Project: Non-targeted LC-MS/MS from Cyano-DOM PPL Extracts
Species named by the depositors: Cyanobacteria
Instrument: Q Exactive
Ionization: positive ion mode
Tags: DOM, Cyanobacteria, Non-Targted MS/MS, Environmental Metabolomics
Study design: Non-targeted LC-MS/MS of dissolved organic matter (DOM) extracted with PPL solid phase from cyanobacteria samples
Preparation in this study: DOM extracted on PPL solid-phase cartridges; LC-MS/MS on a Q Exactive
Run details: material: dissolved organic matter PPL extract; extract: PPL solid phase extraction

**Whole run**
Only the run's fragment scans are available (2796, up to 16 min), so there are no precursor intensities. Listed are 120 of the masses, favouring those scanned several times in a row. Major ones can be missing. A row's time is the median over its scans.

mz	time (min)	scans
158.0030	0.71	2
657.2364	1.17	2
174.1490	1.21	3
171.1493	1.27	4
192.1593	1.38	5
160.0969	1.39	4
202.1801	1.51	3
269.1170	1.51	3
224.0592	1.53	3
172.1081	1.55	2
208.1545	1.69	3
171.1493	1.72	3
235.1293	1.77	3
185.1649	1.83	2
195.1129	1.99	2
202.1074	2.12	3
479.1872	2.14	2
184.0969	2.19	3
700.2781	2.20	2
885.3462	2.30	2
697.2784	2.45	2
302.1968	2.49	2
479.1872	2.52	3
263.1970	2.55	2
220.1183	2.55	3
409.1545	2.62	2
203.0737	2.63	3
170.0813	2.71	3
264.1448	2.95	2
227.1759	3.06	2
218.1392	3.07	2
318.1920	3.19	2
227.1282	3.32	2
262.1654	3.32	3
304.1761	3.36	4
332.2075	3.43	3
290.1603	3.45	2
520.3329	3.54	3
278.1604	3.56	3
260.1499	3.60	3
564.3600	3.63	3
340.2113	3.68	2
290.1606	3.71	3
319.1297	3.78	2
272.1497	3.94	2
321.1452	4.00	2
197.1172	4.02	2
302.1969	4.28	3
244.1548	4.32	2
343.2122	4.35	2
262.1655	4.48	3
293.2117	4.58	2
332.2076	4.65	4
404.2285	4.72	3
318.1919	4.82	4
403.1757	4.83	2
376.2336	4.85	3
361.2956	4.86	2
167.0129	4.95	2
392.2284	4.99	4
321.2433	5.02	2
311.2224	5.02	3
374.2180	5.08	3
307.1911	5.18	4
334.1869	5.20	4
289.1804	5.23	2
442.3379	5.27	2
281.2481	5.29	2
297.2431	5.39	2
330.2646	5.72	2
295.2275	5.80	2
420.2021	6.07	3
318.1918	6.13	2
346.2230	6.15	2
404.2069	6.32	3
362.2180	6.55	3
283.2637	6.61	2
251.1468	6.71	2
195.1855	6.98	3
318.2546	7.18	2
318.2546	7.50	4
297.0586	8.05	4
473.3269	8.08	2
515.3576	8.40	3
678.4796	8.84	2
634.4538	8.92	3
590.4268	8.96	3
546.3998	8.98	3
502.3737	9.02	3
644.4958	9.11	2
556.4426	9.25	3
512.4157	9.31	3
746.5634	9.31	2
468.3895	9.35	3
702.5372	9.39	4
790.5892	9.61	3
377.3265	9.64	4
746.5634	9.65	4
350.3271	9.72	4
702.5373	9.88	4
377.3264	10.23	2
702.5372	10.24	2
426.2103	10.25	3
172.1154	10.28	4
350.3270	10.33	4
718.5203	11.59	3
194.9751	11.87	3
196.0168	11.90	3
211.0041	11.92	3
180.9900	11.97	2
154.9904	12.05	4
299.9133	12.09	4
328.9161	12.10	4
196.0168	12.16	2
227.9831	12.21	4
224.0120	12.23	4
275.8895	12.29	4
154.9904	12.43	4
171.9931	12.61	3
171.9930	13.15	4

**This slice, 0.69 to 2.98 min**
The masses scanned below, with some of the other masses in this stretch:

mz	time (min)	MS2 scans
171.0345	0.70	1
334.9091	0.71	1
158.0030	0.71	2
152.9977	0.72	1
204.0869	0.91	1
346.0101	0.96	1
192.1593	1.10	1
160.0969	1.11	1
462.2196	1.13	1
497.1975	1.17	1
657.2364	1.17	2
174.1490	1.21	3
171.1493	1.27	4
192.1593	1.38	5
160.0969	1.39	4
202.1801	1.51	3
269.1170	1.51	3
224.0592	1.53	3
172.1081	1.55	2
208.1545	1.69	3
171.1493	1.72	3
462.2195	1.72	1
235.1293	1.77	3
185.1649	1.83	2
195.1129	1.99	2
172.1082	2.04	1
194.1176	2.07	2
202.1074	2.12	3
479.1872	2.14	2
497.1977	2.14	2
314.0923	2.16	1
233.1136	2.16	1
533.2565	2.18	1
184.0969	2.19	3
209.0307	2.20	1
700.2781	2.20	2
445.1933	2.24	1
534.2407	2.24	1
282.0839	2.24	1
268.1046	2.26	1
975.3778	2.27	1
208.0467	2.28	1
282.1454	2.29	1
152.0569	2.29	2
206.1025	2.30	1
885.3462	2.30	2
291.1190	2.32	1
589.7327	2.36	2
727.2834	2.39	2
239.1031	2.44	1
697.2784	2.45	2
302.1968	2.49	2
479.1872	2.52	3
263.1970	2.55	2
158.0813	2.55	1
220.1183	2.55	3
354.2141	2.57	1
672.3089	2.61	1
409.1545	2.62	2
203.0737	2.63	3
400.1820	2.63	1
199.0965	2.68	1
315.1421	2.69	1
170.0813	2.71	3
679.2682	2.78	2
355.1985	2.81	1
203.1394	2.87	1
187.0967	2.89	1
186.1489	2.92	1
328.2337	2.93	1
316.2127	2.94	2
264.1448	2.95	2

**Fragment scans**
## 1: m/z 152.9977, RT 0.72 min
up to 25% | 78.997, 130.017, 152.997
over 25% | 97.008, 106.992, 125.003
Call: Likely metal adduct ion. (p = 0.77)

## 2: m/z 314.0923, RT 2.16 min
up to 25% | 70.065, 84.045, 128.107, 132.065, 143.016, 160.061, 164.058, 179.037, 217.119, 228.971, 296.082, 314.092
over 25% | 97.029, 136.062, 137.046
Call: C11H16N5O4S+; most likely C11H15N5O4S as [M+H]+. No structure assigned. (p = 0.94).
Annotated peaks:
m/z 70.065 C4H8N+
m/z 84.045 C4H6NO+
m/z 97.029 C5H5O2+
m/z 128.107 C7H14NO+ loss of C4H2N4O3S
m/z 136.062 C5H6N5+ loss of C6H10O4S
m/z 137.046 C5H5N4O+ loss of C6H11NO3S
m/z 164.058 C6H6N5O+ loss of C5H10O3S
m/z 179.037 C6H11O4S+ loss of C5H5N5
m/z 296.082 C11H14N5O3S+ loss of H2O
m/z 314.092 C11H16N5O4S+ precursor

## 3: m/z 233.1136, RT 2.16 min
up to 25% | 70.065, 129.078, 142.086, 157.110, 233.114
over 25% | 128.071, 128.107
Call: Tentative composition C9H17N2O5+. (p = 0.61).
Annotated peaks:
m/z 70.065 C4H8N+ loss of C5H9NO5
m/z 128.071 C6H10NO2+ loss of C3H7NO3
m/z 128.107 C7H14NO+ loss of C2H3NO4
m/z 142.086 C7H12NO2+ loss of C2H5NO3
m/z 233.114 C9H17N2O5+ precursor
Candidates for C9H16N2O5 [M+H]+, with the chance of each:
4-nitrooxybutyl (2S)-pyrrolidine-2-carboxylate, O=C(OCCCCO[N+](=O)[O-])C1CCCN1 (0.10)
none of these (0.90)

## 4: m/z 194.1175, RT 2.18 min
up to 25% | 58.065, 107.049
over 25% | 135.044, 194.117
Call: Tentatively (4-carboxyphenyl)methyl-trimethylazanium, C[N+](C)(C)Cc1ccc(C(=O)O)cc1 or a related isomer (C11H16NO2, [M]+). (p = 0.52).
Annotated peaks:
m/z 58.065 C3H8N+ loss of C8H8O2
m/z 107.049 C7H7O+ loss of C4H9NO
m/z 135.044 C8H7O2+ loss of C3H9N
m/z 194.117 C11H16NO2+ precursor
Candidates for C11H16NO2 [M]+, with the chance of each:
(4-carboxyphenyl)methyl-trimethylazanium, C[N+](C)(C)Cc1ccc(C(=O)O)cc1 (0.35)
(3-carboxyphenyl)methyl-trimethylazanium, C[N+](C)(C)Cc1cccc(C(=O)O)c1 (0.06)
none of these (0.59)

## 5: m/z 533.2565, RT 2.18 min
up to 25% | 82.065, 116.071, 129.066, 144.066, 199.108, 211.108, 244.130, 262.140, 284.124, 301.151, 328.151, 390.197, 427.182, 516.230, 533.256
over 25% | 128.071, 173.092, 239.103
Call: C21H37N6O10+; most likely C21H36N6O10 as [M+H]+. No structure assigned. (p = 0.75).
Annotated peaks:
m/z 82.065 C5H8N+
m/z 116.071 C5H10NO2+
m/z 128.071 C6H10NO2+
m/z 129.066 C5H9N2O2+
m/z 144.066 C6H10NO3+
m/z 173.092 C7H13N2O3+
m/z 199.108 C9H15N2O3+
m/z 211.108 C10H15N2O3+
m/z 244.130 C10H18N3O4+
m/z 262.140 C10H20N3O5+
m/z 284.124 C12H18N3O5+
m/z 328.151 C14H22N3O6+
m/z 390.197 C15H28N5O7+ loss of C6H9NO3
m/z 427.182 C18H27N4O8+ loss of C3H10N2O2
m/z 516.230 C21H34N5O10+ loss of NH3
m/z 533.256 C21H37N6O10+ precursor

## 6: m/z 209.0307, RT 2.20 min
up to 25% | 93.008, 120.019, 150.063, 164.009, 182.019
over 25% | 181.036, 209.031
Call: Tentatively 2,4-dihydroxy-6-pteridinecarboxylic acid, O=C(O)c1cnc2[nH]c(=O)[nH]c(=O)c2n1 or a related isomer (C7H4N4O4, [M+H]+). (p = 0.51).
Annotated peaks:
m/z 181.036 C6H5N4O3+ loss of CO
m/z 182.019 C6H4N3O4+ loss of HCN
m/z 209.031 C7H5N4O4+ precursor
Candidates for C7H4N4O4 [M+H]+, with the chance of each:
2,4-dihydroxy-6-pteridinecarboxylic acid, O=C(O)c1cnc2[nH]c(=O)[nH]c(=O)c2n1 (0.41)
2,4-dioxo-1H-pteridine-7-carboxylic acid, O=C(O)c1cnc2c(=O)[nH]c(=O)[nH]c2n1 (0.21)
4,7-dioxo-3,8-dihydropteridine-6-carboxylic acid, O=C(O)c1nc2c(=O)[nH]cnc2[nH]c1=O (0.04)
none of these (0.34)

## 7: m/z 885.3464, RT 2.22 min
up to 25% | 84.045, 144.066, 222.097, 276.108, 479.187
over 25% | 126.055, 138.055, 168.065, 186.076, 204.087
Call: Low-mass fragments fit 144.066 C6H10NO3+, 84.045 C4H6NO+. No confident formula. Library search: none.

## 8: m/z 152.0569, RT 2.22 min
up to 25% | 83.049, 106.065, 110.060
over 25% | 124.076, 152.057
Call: Composition C5H6N5O+; not identified further.

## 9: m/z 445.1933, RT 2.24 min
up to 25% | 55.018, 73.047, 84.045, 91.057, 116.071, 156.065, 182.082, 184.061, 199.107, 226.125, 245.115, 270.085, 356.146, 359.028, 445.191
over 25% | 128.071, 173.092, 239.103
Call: Low-mass fragments fit 173.092 C7H13N2O3+, 84.045 C4H6NO+, 55.018 C3H3O+. Candidate ion formulas, none certain: C18H29N4O9+ 0.13. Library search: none.

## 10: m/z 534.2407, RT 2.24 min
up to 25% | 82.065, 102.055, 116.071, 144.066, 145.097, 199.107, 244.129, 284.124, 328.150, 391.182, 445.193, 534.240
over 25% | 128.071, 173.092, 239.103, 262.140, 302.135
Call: Low-mass fragments fit 173.092 C7H13N2O3+, 144.066 C6H10NO3+, 116.071 C5H10NO2+, 102.055 C4H8NO2+. No confident formula. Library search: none.

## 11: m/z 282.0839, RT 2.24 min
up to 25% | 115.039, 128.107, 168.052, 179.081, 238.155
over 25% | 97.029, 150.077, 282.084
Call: C10H12N5O5+; most likely C10H11N5O5 as [M+H]+. No structure assigned. (p = 0.88).
Annotated peaks:
m/z 97.029 C5H5O2+ loss of C5H7N5O3
m/z 150.077 C6H8N5+ loss of C4H4O5
m/z 168.052 C5H6N5O2+ loss of C5H6O3
m/z 179.081 C9H11N2O2+ loss of CHN3O3
m/z 282.084 C10H12N5O5+ precursor
Candidates, with the chance of each:
Nc1nc2c(nc3n2C2OC(CO3)C(O)C2O)c(=O)[nH]1 as [M+H]+ (0.17)
8-hydroxyguanosine, Nc1nc2c([nH]c(=O)n2C2OC(CO)C(O)C2O)c(=O)[nH]1 as [M+H-H2O]+ (0.14)
none of these (0.69)

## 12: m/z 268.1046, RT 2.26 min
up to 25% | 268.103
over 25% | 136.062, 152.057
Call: Likely Adenosine, Nc1ncnc2c1ncn2C1OC(CO)C(O)C1O or a close isomer (C10H13N5O4, [M+H]+). (p = 0.83).
Annotated peaks:
m/z 136.062 C5H6N5+ loss of C5H8O4
m/z 152.057 C5H6N5O+ loss of C5H8O3
m/z 268.103 C10H14N5O4+ precursor
Candidates for C10H13N5O4 [M+H]+, with the chance of each:
Adenosine, Nc1ncnc2c1ncn2C1OC(CO)C(O)C1O (0.41)
none of these (0.59)

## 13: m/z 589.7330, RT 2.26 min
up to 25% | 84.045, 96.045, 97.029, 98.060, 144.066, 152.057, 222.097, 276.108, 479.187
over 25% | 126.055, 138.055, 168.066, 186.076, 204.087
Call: Low-mass fragments fit 144.066 C6H10NO3+, 84.045 C4H6NO+. No confident formula. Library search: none.

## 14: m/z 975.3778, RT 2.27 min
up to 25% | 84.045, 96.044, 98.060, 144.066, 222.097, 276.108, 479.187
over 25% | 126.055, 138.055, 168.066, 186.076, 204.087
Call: Tentatively CC(=O)NC1C(O)OC(CO)C(OC2OC(CO)C(OC3OC(CO)C(OC4OC(CO)C(O)C(OC(C)C(=O)O)C4NC(C)=O)C(O)C3NC(C)=O)C(OC(C)C(=O)O)C2NC(C)=O)C1O or a related isomer (C38H62N4O25, [M+H]+). (p = 0.51).
Annotated peaks:
m/z 84.045 C4H6NO+
m/z 98.060 C5H8NO+
m/z 126.055 C6H8NO2+
m/z 138.055 C7H8NO2+
m/z 144.066 C6H10NO3+
m/z 168.066 C8H10NO3+
m/z 186.076 C8H12NO4+
m/z 204.087 C8H14NO5+
m/z 222.097 C8H16NO6+
m/z 276.108 C11H18NO7+
Candidates for C38H62N4O25 [M+H]+, with the chance of each:
CC(=O)NC1C(O)OC(CO)C(OC2OC(CO)C(OC3OC(CO)C(OC4OC(CO)C(O)C(OC(C)C(=O)O)C4NC(C)=O)C(O)C3NC(C)=O)C(OC(C)C(=O)O)C2NC(C)=O)C1O (0.25)
opyranose, CC(=O)NC1C(OC2C(CO)OC(OC3C(CO)OC(OC4C(CO)OC(O)C(NC(C)=O)C4OC(C)C(=O)O)C(NC(C)=O)C3O)C(NC(C)=O)C2OC(C)C(=O)O)OC(CO)C(O)C1O (0.20)
CC(=O)NC1C(O)OC(CO)C(OC2OC(CO)C(OC3OC(CO)C(OC4OC(CO)C(O)C(OC(=O)C(C)O)C4NC(C)=O)C(O)C3NC(C)=O)C(OC(=O)C(C)O)C2NC(C)=O)C1O (0.09)
none of these (0.46)

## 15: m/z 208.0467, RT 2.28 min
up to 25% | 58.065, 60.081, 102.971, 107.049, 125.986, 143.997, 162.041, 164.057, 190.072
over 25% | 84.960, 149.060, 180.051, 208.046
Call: Composition C7H6N5O3+; not identified further.

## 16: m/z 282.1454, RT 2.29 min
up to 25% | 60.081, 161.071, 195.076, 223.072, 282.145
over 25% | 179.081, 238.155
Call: Tentative composition C13H20N3O4+. (p = 0.67).
Annotated peaks:
m/z 60.081 C3H10N+
m/z 161.071 C9H9N2O+ loss of C4H11NO3
m/z 179.081 C9H11N2O2+ loss of C4H9NO2
m/z 223.072 C10H11N2O4+ loss of C3H9N
m/z 238.155 C12H20N3O2+ loss of CO2
m/z 282.145 C13H20N3O4+ precursor

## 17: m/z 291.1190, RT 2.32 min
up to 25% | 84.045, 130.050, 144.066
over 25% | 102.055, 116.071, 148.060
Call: Tentatively CC(O)C(=O)NC(C)C(=O)NC(CCC(=O)O)C(=O)O or a related isomer (C11H18N2O7, [M+H]+). (p = 0.69).
Annotated peaks:
m/z 84.045 C4H6NO+
m/z 102.055 C4H8NO2+ loss of C7H11NO5
m/z 116.071 C5H10NO2+ loss of C6H9NO5
m/z 130.050 C5H8NO3+ loss of C6H11NO4
m/z 144.066 C6H10NO3+ loss of C5H9NO4
m/z 148.060 C5H10NO4+ loss of C6H9NO3

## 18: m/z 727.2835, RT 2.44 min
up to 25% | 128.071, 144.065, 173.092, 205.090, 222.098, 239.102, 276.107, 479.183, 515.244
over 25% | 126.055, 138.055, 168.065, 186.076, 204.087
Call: Formula C28H47N4O16P ([M+H]+), rings plus double bonds: 8. No structure assigned.
Annotated peaks:
m/z 126.055 C6H8NO2+
m/z 128.071 C6H10NO2+
m/z 138.055 C7H8NO2+
m/z 144.065 C6H10NO3+
m/z 168.065 C8H10NO3+
m/z 186.076 C8H12NO4+
m/z 204.087 C8H14NO5+
m/z 222.098 C8H16NO6+
m/z 239.102 C11H15N2O4+
m/z 276.107 C11H18NO7+

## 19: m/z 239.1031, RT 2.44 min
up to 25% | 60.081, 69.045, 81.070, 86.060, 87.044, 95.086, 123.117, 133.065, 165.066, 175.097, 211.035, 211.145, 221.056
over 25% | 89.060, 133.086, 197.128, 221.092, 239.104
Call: Tentative composition C11H15N2O4+. (p = 0.90).
Annotated peaks:
m/z 60.081 C3H10N+ loss of C8H5NO4
m/z 69.045 C3H5N2+ loss of C8H10O4
m/z 81.070 C6H9+ loss of C5H6N2O4
m/z 86.060 C4H8NO+ loss of C7H7NO3
m/z 87.044 C4H7O2+ loss of C7H8N2O2
m/z 89.060 C4H9O2+ loss of C7H6N2O2
m/z 95.086 C7H11+ loss of C4H4N2O4
m/z 123.117 C9H15+ loss of C2N2O4
m/z 133.065 C9H9O+ loss of C2H6N2O3
m/z 165.066 C8H9N2O2+ loss of C3H6O2
m/z 221.092 C11H13N2O3+ loss of H2O
m/z 239.104 C11H15N2O4+ precursor

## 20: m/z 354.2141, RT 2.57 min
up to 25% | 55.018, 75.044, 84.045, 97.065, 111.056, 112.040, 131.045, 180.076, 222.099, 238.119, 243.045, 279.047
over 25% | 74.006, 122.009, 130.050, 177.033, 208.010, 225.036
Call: Low-mass fragments fit 130.050 C5H8NO3+, 112.040 C5H6NO2+, 97.065 C6H9O+, 84.045 C4H6NO+, 75.044 C3H7O2+. Often a marker: 84.045 (glutamate or glutamine fragment); isomers are possible. No confident formula. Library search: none.

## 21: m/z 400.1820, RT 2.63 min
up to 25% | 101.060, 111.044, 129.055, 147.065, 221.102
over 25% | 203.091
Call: C15H30NO11+; most likely C15H26O11 as [M+NH4]+. No structure assigned. (p = 1.00).
Annotated peaks:
m/z 101.060 C5H9O2+
m/z 111.044 C6H7O2+
m/z 129.055 C6H9O3+
m/z 147.065 C6H11O4+
m/z 203.091 C9H15O5+ loss of C6H15NO6
m/z 221.102 C9H17O6+ loss of C6H13NO5

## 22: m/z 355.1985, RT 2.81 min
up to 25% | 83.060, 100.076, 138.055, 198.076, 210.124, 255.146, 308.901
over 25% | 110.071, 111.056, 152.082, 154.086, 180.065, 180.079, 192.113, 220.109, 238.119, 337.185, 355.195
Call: Candidate ion formulas, none certain: C16H27N4O5+ 0.74. Top candidate: [M+H]+ of C16H26N4O5. Under C16H27N4O5+: fragments: 337.185 C16H25N4O4+, 255.146 C11H19N4O3+, 238.119 C11H16N3O3+, 220.109 C11H14N3O2+, 210.124 C10H16N3O2+, 198.076 C9H12NO4+, 192.113 C10H14N3O+, 180.065 C9H10NO3+, 154.086 C8H12NO2+, 152.082 C7H10N3O+, 138.055 C7H8NO2+, 111.056 C5H7N2O+, 110.071 C5H8N3+, 100.076 C5H10NO+, 83.060 C4H7N2+. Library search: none.

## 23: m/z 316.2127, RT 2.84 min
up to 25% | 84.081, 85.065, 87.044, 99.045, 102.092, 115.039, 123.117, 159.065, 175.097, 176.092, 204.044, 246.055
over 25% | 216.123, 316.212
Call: [M+H]+ of C16H29NO5; best candidate, uncertain: COC(=O)CCC(=O)OCCN1C(C)(C)CC(O)CC1(C)C. (p = 0.64).
Annotated peaks:
m/z 84.081 C5H10N+
m/z 85.065 C5H9O+
m/z 87.044 C4H7O2+
m/z 102.092 C5H12NO+
m/z 115.039 C5H7O3+
m/z 123.117 C9H15+ loss of C7H15NO5
m/z 159.065 C7H11O4+ loss of C9H19NO
m/z 175.097 C8H15O4+ loss of C8H15NO
m/z 176.092 C7H14NO4+ loss of C9H16O
m/z 216.123 C10H18NO4+ loss of C6H12O
m/z 316.212 C16H30NO5+ precursor
Candidates for C16H29NO5 [M+H]+, with the chance of each:
COC(=O)CCC(=O)OCCN1C(C)(C)CC(O)CC1(C)C (0.64)
C=C(CC(=O)OC)OOCCN1C(C)(C)CC(O)CC1(C)C (0.06)
COC(=O)CCC(=O)OCCN1C(C)(C)CCC(O)C1(C)C (0.03)
none of these (0.27)

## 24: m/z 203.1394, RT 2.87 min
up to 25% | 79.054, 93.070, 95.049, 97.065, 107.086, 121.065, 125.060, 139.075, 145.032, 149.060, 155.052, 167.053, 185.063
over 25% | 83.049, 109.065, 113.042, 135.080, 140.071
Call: Tentative composition C9H19N2O3+. (p = 0.61).
Annotated peaks:
m/z 79.054 C6H7+
m/z 83.049 C5H7O+ loss of C4H12N2O2
m/z 93.070 C7H9+
m/z 95.049 C6H7O+
m/z 97.065 C6H9O+ loss of C3H10N2O2
m/z 107.086 C8H11+
m/z 109.065 C7H9O+
m/z 121.065 C8H9O+
m/z 125.060 C7H9O2+
m/z 139.075 C8H11O2+
m/z 140.071 C7H10NO2+

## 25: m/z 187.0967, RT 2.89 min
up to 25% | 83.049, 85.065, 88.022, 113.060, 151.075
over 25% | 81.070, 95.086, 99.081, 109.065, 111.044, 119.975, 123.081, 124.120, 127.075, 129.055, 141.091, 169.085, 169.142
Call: C9H15O4+; most likely C9H14O4 as [M+H]+. No structure assigned. (p = 0.83).
Annotated peaks:
m/z 81.070 C6H9+ loss of C3H6O4
m/z 83.049 C5H7O+ loss of C4H8O3
m/z 85.065 C5H9O+ loss of C4H6O3
m/z 95.086 C7H11+ loss of C2H4O4
m/z 99.081 C6H11O+ loss of C3H4O3
m/z 109.065 C7H9O+ loss of C2H6O3
m/z 111.044 C6H7O2+ loss of C3H8O2
m/z 113.060 C6H9O2+ loss of C3H6O2
m/z 123.081 C8H11O+ loss of CH2O2 + H2O
m/z 127.075 C7H11O2+ loss of C2H4O2
m/z 129.055 C6H9O3+ loss of C3H6O
m/z 141.091 C8H13O2+ loss of CH2O2
m/z 151.075 C9H11O2+ loss of 2 H2O
m/z 169.085 C9H13O3+ loss of H2O

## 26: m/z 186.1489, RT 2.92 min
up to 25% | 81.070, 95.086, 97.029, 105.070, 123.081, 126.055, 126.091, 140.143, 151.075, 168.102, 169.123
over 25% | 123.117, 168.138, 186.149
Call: C10H20NO2+; most likely C10H19NO2 as [M+H]+. No structure assigned. (p = 0.86).
Annotated peaks:
m/z 81.070 C6H9+ loss of C4H11NO2
m/z 95.086 C7H11+ loss of C3H9NO2
m/z 105.070 C8H9+
m/z 123.081 C8H11O+
m/z 123.117 C9H15+ loss of CH5NO2
m/z 126.091 C7H12NO+ loss of C3H8O
m/z 140.143 C9H18N+ loss of CH2O2
m/z 168.138 C10H18NO+ loss of H2O
m/z 186.149 C10H20NO2+ precursor

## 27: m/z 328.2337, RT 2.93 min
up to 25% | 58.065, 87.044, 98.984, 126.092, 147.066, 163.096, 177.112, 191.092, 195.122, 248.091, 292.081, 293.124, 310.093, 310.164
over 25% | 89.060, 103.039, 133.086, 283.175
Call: C14H34NO7+; most likely C14H30O7 as [M+NH4]+. No structure assigned. (p = 0.84).
Annotated peaks:
m/z 87.044 C4H7O2+
m/z 89.060 C4H9O2+
m/z 103.039 C4H7O3+
m/z 133.086 C6H13O3+
m/z 147.066 C6H11O4+
m/z 163.096 C7H15O4+
m/z 177.112 C8H17O4+
m/z 195.122 C8H19O5+ loss of C6H15NO2
m/z 283.175 C12H27O7+ loss of C2H7N
Candidates for C14H30O7 [M+NH4]+, with the chance of each:
CCOCCOCCOCCOCCOCCOCCO (0.38)
CCC(O)COCCOCCOCCOCCOCCO (0.04)
none of these (0.58)

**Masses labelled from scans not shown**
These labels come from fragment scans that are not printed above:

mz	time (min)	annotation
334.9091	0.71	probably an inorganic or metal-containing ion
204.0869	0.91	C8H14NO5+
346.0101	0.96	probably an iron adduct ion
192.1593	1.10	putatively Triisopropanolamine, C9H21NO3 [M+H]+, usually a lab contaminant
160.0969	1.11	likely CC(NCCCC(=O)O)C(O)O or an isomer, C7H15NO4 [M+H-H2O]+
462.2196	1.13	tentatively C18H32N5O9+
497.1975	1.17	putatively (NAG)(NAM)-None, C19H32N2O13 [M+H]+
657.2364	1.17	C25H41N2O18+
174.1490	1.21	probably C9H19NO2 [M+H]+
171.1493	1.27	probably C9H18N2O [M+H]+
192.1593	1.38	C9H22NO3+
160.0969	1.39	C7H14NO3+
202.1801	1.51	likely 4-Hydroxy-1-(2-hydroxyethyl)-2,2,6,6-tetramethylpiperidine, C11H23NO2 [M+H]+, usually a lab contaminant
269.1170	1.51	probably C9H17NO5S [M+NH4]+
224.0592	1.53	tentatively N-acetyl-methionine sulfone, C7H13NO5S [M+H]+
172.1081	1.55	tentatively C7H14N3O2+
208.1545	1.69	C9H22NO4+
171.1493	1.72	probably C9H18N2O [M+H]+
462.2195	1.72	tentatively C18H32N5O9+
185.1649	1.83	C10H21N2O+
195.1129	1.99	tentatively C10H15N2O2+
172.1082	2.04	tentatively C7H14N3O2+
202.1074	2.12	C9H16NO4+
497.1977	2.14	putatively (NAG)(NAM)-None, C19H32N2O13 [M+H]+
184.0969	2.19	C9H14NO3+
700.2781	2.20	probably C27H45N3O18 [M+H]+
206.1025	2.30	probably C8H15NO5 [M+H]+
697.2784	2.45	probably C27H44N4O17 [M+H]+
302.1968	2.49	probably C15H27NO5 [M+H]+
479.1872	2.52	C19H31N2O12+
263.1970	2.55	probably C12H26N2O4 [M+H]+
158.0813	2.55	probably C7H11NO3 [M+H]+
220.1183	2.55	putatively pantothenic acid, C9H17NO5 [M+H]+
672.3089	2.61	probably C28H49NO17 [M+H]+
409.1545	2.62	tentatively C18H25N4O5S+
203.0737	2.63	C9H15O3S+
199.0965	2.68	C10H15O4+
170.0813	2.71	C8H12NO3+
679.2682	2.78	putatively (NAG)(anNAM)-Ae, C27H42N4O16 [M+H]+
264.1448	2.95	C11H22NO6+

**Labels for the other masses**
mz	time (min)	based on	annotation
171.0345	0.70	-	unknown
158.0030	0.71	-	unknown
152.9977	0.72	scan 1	probably a metal adduct ion
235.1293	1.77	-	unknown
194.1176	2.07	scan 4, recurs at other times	tentatively (4-carboxyphenyl)methyl-trimethylazanium or an isomer, C11H16NO2 [M]+, usually a lab contaminant (perhaps background, or a peak's tail)
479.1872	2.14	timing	probably [M+H-H2O]+ of the molecule that gives 497.1977 (putatively (NAG)(NAM)-None)
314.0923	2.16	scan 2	probably C11H15N5O4S [M+H]+
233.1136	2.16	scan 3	tentatively C9H17N2O5+
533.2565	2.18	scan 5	probably C21H36N6O10 [M+H]+
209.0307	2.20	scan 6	tentatively 2,4-dihydroxy-6-pteridinecarboxylic acid or an isomer, C7H4N4O4 [M+H]+
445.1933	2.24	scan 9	unknown
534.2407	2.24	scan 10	unknown
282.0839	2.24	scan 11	probably C10H11N5O5 [M+H]+
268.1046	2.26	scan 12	likely Adenosine or an isomer, C10H13N5O4 [M+H]+
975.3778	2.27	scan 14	tentatively CC(=O)NC1C(O)OC(CO)C(OC2OC(CO)C(OC3OC(CO)C(OC4OC(CO)C(O)C(OC(C)C(=O)O)C4NC(C)=O)C(O)C3NC(C)=O)C(OC(C)C(=O)O)C2NC(C)=O)C1O or an isomer, C38H62N4O25 [M+H]+
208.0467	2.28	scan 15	probably C7H6N5O3+
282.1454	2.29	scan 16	tentatively C13H20N3O4+
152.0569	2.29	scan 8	probably C5H6N5O+
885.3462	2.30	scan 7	unknown
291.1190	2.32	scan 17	tentatively CC(O)C(=O)NC(C)C(=O)NC(CCC(=O)O)C(=O)O or an isomer, C11H18N2O7 [M+H]+
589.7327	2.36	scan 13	unknown
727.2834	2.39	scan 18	probably C28H47N4O16P [M+H]+
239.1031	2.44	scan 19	tentatively C11H15N2O4+
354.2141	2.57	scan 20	unknown
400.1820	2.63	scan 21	probably C15H26O11 [M+NH4]+
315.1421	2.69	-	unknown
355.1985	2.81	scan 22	unknown
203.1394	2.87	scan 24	tentatively C9H19N2O3+
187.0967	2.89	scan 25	probably C9H14O4 [M+H]+
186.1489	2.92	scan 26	probably C10H19NO2 [M+H]+
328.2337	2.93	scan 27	probably C14H30O7 [M+NH4]+
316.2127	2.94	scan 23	tentatively COC(=O)CCC(=O)OCCN1C(C)(C)CC(O)CC1(C)C, C16H29NO5 [M+H]+, usually a lab contaminant

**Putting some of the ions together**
- At 2.14 min, 2 masses probably come from one molecule, putatively (NAG)(NAM)-None (C19H32N2O13): 497.1977 [M+H]+ and 479.1872 [M+H-H2O]+.